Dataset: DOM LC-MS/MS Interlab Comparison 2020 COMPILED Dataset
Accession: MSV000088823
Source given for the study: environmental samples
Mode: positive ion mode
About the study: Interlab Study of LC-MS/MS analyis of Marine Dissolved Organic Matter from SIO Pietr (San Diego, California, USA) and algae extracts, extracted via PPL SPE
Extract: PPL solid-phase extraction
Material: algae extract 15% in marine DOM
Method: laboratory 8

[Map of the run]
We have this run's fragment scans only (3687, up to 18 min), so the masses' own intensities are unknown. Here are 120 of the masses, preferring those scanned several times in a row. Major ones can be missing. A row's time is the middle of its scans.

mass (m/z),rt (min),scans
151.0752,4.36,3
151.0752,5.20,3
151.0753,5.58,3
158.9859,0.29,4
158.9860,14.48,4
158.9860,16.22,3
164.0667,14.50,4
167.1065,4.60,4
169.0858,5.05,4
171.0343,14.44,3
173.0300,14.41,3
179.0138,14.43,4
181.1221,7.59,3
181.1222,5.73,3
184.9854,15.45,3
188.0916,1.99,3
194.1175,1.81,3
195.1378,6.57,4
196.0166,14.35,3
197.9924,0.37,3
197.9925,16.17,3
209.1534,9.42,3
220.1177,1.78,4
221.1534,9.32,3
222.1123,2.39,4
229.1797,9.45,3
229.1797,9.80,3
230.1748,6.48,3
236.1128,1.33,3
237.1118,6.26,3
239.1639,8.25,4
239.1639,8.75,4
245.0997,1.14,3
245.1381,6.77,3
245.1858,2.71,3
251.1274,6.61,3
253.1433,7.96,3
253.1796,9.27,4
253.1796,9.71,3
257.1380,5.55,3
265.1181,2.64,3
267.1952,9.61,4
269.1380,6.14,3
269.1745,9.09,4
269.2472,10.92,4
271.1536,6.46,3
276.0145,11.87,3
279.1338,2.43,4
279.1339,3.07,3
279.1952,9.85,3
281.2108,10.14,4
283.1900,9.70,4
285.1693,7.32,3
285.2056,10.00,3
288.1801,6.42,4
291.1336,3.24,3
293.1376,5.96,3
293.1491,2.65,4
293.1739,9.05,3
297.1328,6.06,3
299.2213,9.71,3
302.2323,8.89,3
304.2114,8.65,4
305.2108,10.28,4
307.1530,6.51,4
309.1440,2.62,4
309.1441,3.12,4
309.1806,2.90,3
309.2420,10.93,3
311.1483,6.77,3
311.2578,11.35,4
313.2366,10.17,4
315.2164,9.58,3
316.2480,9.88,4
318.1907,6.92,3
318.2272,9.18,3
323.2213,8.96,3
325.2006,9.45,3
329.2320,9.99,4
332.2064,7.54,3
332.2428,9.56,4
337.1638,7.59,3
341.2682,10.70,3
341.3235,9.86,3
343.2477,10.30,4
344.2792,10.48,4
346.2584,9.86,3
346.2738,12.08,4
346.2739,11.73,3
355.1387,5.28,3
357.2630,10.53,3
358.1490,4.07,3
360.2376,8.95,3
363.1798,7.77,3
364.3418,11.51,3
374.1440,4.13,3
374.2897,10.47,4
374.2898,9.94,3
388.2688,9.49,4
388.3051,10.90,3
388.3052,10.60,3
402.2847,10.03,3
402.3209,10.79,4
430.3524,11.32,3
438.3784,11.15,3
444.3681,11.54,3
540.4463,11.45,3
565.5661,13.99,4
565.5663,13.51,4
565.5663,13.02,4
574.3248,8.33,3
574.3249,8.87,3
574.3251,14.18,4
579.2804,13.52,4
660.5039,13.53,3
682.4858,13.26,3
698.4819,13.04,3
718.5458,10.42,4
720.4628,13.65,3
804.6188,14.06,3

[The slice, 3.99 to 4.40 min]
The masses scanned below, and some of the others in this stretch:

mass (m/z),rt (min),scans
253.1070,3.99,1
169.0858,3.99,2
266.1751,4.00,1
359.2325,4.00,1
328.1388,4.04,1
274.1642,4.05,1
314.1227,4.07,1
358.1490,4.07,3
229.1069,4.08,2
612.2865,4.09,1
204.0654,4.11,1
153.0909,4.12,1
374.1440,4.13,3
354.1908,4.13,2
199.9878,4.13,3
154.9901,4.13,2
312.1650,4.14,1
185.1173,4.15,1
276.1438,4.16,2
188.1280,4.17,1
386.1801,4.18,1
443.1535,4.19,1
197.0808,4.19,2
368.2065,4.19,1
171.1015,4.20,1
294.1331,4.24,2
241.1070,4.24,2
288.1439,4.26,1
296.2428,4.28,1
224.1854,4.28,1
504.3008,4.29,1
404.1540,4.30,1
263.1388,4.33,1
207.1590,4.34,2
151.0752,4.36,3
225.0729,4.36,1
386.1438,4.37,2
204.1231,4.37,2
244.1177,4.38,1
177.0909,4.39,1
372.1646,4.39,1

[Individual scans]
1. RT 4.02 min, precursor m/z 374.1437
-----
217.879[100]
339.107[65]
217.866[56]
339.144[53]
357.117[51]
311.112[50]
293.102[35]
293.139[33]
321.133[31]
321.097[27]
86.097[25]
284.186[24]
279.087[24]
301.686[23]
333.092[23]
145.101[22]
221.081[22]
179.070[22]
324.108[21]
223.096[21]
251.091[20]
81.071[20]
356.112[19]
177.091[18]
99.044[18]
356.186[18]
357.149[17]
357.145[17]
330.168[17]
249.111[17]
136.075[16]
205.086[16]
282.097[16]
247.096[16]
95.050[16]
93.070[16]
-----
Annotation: Ion formula probably C16H24NO9+. This scan alone may not settle the call.

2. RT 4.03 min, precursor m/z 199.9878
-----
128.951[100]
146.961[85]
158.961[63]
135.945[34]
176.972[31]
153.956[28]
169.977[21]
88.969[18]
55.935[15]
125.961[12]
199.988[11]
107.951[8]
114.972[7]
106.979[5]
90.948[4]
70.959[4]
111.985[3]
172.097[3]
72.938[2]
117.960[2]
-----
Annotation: Reads as inorganic or metal-containing ion.

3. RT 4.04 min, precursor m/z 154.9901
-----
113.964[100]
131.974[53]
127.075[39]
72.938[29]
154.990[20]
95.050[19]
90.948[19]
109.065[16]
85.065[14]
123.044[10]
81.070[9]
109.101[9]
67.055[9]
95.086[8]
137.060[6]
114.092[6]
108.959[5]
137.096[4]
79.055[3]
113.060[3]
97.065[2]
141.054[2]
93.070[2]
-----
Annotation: Probably not a sample metabolite as such: iron adduct ion, FeC4H7N2O+.

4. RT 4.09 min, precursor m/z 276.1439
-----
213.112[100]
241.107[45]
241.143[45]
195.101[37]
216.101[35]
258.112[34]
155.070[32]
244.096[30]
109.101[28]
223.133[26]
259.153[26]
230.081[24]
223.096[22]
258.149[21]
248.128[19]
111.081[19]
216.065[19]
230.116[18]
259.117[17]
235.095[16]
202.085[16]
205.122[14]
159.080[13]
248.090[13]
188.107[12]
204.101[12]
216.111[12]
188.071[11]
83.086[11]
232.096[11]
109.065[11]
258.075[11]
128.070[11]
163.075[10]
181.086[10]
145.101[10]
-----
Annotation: Ion formula probably C12H22NO6+.

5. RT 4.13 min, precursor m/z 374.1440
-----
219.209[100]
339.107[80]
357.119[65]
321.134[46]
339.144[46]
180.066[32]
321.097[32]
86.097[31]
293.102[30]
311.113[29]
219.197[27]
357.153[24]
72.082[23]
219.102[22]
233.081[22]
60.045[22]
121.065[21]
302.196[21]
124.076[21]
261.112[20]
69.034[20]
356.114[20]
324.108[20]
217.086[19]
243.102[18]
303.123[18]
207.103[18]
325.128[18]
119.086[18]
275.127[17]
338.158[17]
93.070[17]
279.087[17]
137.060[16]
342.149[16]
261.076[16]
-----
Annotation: Ion formula probably C16H24NO9+.
Annotated peaks: 69.034 = C4H5O+; 93.070 = C7H9+; 119.086 = C9H11+; 121.065 = C8H9O+; 137.060 = C8H9O2+; 180.066 = C9H10NO3+; 207.103 = C12H15O3+; 217.086 = C13H13O3+; 219.102 = C13H15O3+; 233.081 = C13H13O4+; 243.102 = C15H15O3+; 261.076 = C14H13O5+; 261.112 = C15H17O4+; 279.087 = C14H15O6+; 293.102 = C15H17O6+; 311.113 = C15H19O7+ (CH5NO2 lost); 321.097 = C16H17O7+ (2 H2O + NH3 lost); 324.108 = C15H18NO7+; 339.107 = C16H19O8+ (H2O + NH3 lost); 357.119 = C16H21O9+ (NH3 lost)

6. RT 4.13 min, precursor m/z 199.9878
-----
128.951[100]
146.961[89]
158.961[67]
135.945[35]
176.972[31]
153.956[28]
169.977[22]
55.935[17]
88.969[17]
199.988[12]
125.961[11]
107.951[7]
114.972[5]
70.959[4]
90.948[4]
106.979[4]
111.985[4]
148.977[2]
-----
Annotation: Reads as inorganic or metal-containing ion.

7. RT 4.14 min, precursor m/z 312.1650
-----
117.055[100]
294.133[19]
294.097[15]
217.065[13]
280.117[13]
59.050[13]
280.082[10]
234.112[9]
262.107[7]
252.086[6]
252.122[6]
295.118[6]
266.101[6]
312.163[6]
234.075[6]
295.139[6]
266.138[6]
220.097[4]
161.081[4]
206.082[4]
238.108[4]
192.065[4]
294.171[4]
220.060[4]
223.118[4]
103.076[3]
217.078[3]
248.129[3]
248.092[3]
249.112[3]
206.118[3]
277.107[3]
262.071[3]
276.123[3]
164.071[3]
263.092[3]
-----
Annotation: Ion C12H26NO8+, likely [M+NH4]+ of C12H22O8; structure open.
Annotated peaks: 59.050 = C3H7O+; 117.055 = C5H9O3+; 161.081 = C7H13O4+; 312.163 = C12H26NO8+ (precursor)
Candidates for C12H22O8 [M+NH4]+, with the chance of each: COC(=O)COCCOCCOCCOCC(=O)OC: 0.09; CC(O)C(=O)OCCOCCOCCOC(=O)C(C)O: 0.08; O=C(O)CCOCCOCCOCCOCCC(=O)O: 0.06; COCC(=O)OCCOCCOCCOC(=O)COC: 0.04; not listed: 0.73

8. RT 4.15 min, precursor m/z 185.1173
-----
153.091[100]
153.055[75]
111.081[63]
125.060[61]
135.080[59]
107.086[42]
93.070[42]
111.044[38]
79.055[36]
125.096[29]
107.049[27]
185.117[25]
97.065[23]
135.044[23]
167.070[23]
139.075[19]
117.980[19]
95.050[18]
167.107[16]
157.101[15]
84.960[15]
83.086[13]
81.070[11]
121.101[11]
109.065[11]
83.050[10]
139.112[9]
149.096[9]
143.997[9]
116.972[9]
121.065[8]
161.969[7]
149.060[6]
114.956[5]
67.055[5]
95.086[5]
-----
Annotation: Tentatively the lipid FA 9:2;O methyl ester (C10H16O3, [M+H]+).
Annotated peaks: 67.055 = C5H7+; 79.055 = C6H7+; 81.070 = C6H9+; 83.050 = C5H7O+; 83.086 = C6H11+; 93.070 = C7H9+ (C3H8O3 lost); 95.050 = C6H7O+ (C4H10O2 lost); 95.086 = C7H11+ (C3H6O3 lost); 97.065 = C6H9O+ (C4H8O2 lost); 107.049 = C7H7O+; 107.086 = C8H11+ (C2H6O3 lost); 109.065 = C7H9O+ (C3H8O2 lost); 111.044 = C6H7O2+ (C4H10O lost); 111.081 = C7H11O+ (C3H6O2 lost); 121.065 = C8H9O+; 121.101 = C9H13+ (CH2O2 + H2O lost); 125.060 = C7H9O2+ (C3H8O lost); 125.096 = C8H13O+ (C2H4O2 lost); 135.080 = C9H11O+; 139.075 = C8H11O2+ (C2H6O lost); 139.112 = C9H15O+ (CH2O2 lost); 149.096 = C10H13O+ (2 H2O lost); 153.091 = C9H13O2+ (CH4O lost); 167.107 = C10H15O2+ (H2O lost); 185.117 = C10H17O3+ (precursor)

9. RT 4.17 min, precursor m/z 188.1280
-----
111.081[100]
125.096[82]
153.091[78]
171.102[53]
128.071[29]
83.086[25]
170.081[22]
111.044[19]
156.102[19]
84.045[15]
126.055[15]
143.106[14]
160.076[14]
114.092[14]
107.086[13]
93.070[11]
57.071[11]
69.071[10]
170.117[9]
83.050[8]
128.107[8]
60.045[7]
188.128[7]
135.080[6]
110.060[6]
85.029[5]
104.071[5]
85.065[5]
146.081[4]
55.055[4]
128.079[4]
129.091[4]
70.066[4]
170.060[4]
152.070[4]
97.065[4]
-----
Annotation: Composition C9H18NO3+; not identified further.
Annotated peaks: 55.055 = C4H7+; 57.071 = C4H9+; 69.071 = C5H9+; 83.050 = C5H7O+; 83.086 = C6H11+; 85.029 = C4H5O2+; 85.065 = C5H9O+; 93.070 = C7H9+; 107.086 = C8H11+; 111.044 = C6H7O2+; 111.081 = C7H11O+ (C2H7NO2 lost); 125.096 = C8H13O+ (CH5NO2 lost); 135.080 = C9H11O+ (2 H2O + NH3 lost); 143.106 = C8H15O2+ (CH3NO lost); 153.091 = C9H13O2+ (H2O + NH3 lost); 156.102 = C8H14NO2+ (CH4O lost); 170.117 = C9H16NO2+ (H2O lost); 171.102 = C9H15O3+ (NH3 lost); 188.128 = C9H18NO3+ (precursor)

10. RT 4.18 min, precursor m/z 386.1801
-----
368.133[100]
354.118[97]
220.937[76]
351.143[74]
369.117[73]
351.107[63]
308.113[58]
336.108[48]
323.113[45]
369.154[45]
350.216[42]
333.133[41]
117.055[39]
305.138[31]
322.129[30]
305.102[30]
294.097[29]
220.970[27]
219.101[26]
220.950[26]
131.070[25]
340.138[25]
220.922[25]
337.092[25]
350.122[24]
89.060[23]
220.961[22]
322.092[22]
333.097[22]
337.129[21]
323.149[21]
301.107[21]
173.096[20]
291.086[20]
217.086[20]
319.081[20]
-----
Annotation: Ion formula probably C18H28NO8+. This scan alone may not settle the call.

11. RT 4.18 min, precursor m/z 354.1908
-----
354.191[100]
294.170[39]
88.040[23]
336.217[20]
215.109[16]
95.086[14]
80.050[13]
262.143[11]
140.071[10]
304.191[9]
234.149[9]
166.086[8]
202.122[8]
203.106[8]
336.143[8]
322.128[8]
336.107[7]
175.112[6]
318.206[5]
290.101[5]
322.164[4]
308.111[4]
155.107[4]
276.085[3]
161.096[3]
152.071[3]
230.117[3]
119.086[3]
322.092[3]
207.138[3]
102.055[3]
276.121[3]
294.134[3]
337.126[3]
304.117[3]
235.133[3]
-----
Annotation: Ion C18H28NO6+, likely [M+H]+ of C18H27NO6; structure open.
Annotated peaks: 80.050 = C5H6N+; 88.040 = C3H6NO2+; 95.086 = C7H11+; 102.055 = C4H8NO2+; 119.086 = C9H11+; 140.071 = C7H10NO2+; 152.071 = C8H10NO2+; 155.107 = C9H15O2+; 161.096 = C11H13O+; 166.086 = C9H12NO2+; 175.112 = C12H15O+; 202.122 = C13H16NO+; 203.106 = C13H15O2+; 207.138 = C13H19O2+; 234.149 = C14H20NO2+; 235.133 = C14H19O3+; 262.143 = C15H20NO3+ (C3H8O3 lost); 294.134 = C15H20NO5+ (C3H8O lost); 294.170 = C16H24NO4+ (C2H4O2 lost); 354.191 = C18H28NO6+ (precursor)
Candidates for C18H27NO6 [M+H]+, with the chance of each: COC(=O)CC1C(C(C)=CC=CC(C)C(=O)OC)CNC1C(=O)OC (in silico): 0.14; not listed: 0.86

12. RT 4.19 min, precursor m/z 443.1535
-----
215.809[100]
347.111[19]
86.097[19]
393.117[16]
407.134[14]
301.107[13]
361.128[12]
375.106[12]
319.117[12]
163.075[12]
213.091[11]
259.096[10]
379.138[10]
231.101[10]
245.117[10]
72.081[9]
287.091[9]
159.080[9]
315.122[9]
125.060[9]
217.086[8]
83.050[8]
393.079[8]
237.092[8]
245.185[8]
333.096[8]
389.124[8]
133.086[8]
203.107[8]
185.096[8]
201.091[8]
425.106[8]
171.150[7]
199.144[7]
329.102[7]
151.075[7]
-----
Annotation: Reads as metal adduct ion.

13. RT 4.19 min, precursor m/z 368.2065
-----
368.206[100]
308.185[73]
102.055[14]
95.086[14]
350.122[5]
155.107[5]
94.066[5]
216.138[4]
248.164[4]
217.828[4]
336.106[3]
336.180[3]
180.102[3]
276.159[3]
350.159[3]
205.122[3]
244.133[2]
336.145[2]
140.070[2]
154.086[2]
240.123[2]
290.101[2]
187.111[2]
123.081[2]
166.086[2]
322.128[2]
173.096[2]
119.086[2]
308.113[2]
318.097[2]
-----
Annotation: Ion C19H30NO6+, likely [M+H]+ of C19H29NO6; structure open.
Annotated peaks: 94.066 = C6H8N+; 95.086 = C7H11+; 102.055 = C4H8NO2+; 155.107 = C9H15O2+; 180.102 = C10H14NO2+; 216.138 = C14H18NO+; 248.164 = C15H22NO2+; 276.159 = C16H22NO3+ (C3H8O3 lost); 308.185 = C17H26NO4+ (C2H4O2 lost); 368.206 = C19H30NO6+ (precursor)

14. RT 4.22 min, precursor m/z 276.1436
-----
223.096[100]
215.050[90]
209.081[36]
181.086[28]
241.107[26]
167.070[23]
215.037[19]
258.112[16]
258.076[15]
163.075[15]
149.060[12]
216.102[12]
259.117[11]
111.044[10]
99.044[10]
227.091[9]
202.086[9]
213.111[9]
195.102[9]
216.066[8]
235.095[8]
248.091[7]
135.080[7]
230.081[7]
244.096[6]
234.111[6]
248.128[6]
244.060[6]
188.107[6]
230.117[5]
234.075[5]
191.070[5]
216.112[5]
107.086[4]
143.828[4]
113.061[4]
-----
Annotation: Probably not a sample metabolite as such: calcium adduct ion, CaC7H25N4O3Na+.

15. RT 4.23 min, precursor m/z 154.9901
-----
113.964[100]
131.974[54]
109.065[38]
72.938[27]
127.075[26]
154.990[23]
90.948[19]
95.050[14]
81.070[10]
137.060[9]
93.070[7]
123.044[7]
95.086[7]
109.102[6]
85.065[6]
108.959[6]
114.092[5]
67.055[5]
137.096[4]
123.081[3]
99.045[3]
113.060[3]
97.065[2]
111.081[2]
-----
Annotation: Probably not a sample metabolite as such: iron adduct ion, FeC4H7N2O+.

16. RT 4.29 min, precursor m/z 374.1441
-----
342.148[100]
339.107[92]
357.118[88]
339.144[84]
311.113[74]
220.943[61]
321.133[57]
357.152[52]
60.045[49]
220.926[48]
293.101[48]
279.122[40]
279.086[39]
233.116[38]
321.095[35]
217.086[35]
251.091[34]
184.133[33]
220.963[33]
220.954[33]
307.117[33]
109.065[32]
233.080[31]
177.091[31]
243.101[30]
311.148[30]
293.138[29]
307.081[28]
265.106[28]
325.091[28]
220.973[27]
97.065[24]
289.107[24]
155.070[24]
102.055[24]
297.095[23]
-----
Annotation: Ion formula probably C16H24NO9+.

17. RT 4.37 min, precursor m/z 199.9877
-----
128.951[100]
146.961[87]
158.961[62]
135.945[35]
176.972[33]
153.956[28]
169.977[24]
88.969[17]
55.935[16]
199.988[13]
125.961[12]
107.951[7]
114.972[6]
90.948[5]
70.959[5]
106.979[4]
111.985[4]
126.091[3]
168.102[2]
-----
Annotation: Reads as inorganic or metal-containing ion.

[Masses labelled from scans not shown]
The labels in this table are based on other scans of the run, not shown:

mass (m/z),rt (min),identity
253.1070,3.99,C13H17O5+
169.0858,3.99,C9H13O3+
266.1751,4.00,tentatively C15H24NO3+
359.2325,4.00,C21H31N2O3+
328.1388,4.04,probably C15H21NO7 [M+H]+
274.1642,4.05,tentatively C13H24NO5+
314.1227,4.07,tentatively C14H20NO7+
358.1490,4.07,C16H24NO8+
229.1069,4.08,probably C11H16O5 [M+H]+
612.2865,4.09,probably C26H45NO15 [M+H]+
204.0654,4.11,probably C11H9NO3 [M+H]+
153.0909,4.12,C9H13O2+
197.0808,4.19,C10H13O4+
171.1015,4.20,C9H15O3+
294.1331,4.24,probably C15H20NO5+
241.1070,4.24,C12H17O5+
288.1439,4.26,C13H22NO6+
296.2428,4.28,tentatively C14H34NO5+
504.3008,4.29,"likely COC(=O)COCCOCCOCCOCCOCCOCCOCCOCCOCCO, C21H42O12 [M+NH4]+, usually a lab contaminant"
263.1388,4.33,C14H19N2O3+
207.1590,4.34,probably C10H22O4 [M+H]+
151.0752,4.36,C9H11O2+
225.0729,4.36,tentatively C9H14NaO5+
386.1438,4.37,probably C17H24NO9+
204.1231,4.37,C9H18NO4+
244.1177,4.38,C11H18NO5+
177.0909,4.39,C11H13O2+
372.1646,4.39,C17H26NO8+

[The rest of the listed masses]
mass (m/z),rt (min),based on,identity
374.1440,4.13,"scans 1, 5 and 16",tentatively C16H24NO9+
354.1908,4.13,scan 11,probably C18H27NO6 [M+H]+
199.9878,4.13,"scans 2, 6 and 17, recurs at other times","probably an inorganic or metal-containing ion (perhaps background, or a peak's tail)"
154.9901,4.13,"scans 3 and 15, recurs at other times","probably an iron adduct ion (perhaps background, or a peak's tail)"
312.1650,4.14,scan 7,probably C12H22O8 [M+NH4]+
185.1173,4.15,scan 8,"tentatively FA 9:2;O methyl ester, C10H16O3 [M+H]+"
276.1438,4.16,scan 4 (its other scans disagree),tentatively C12H22NO6+
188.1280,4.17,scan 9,C9H18NO3+
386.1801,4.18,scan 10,tentatively C18H28NO8+
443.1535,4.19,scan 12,probably a metal adduct ion
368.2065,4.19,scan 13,probably C19H29NO6 [M+H]+
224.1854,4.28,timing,probably [M+NH4]+ of the molecule that gives 207.1590 (C10H22O4)
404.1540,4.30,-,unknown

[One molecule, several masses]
- At 4.34 min, 2 masses probably come from one molecule, C10H22O4: 207.1590 [M+H]+ and 224.1854 [M+NH4]+.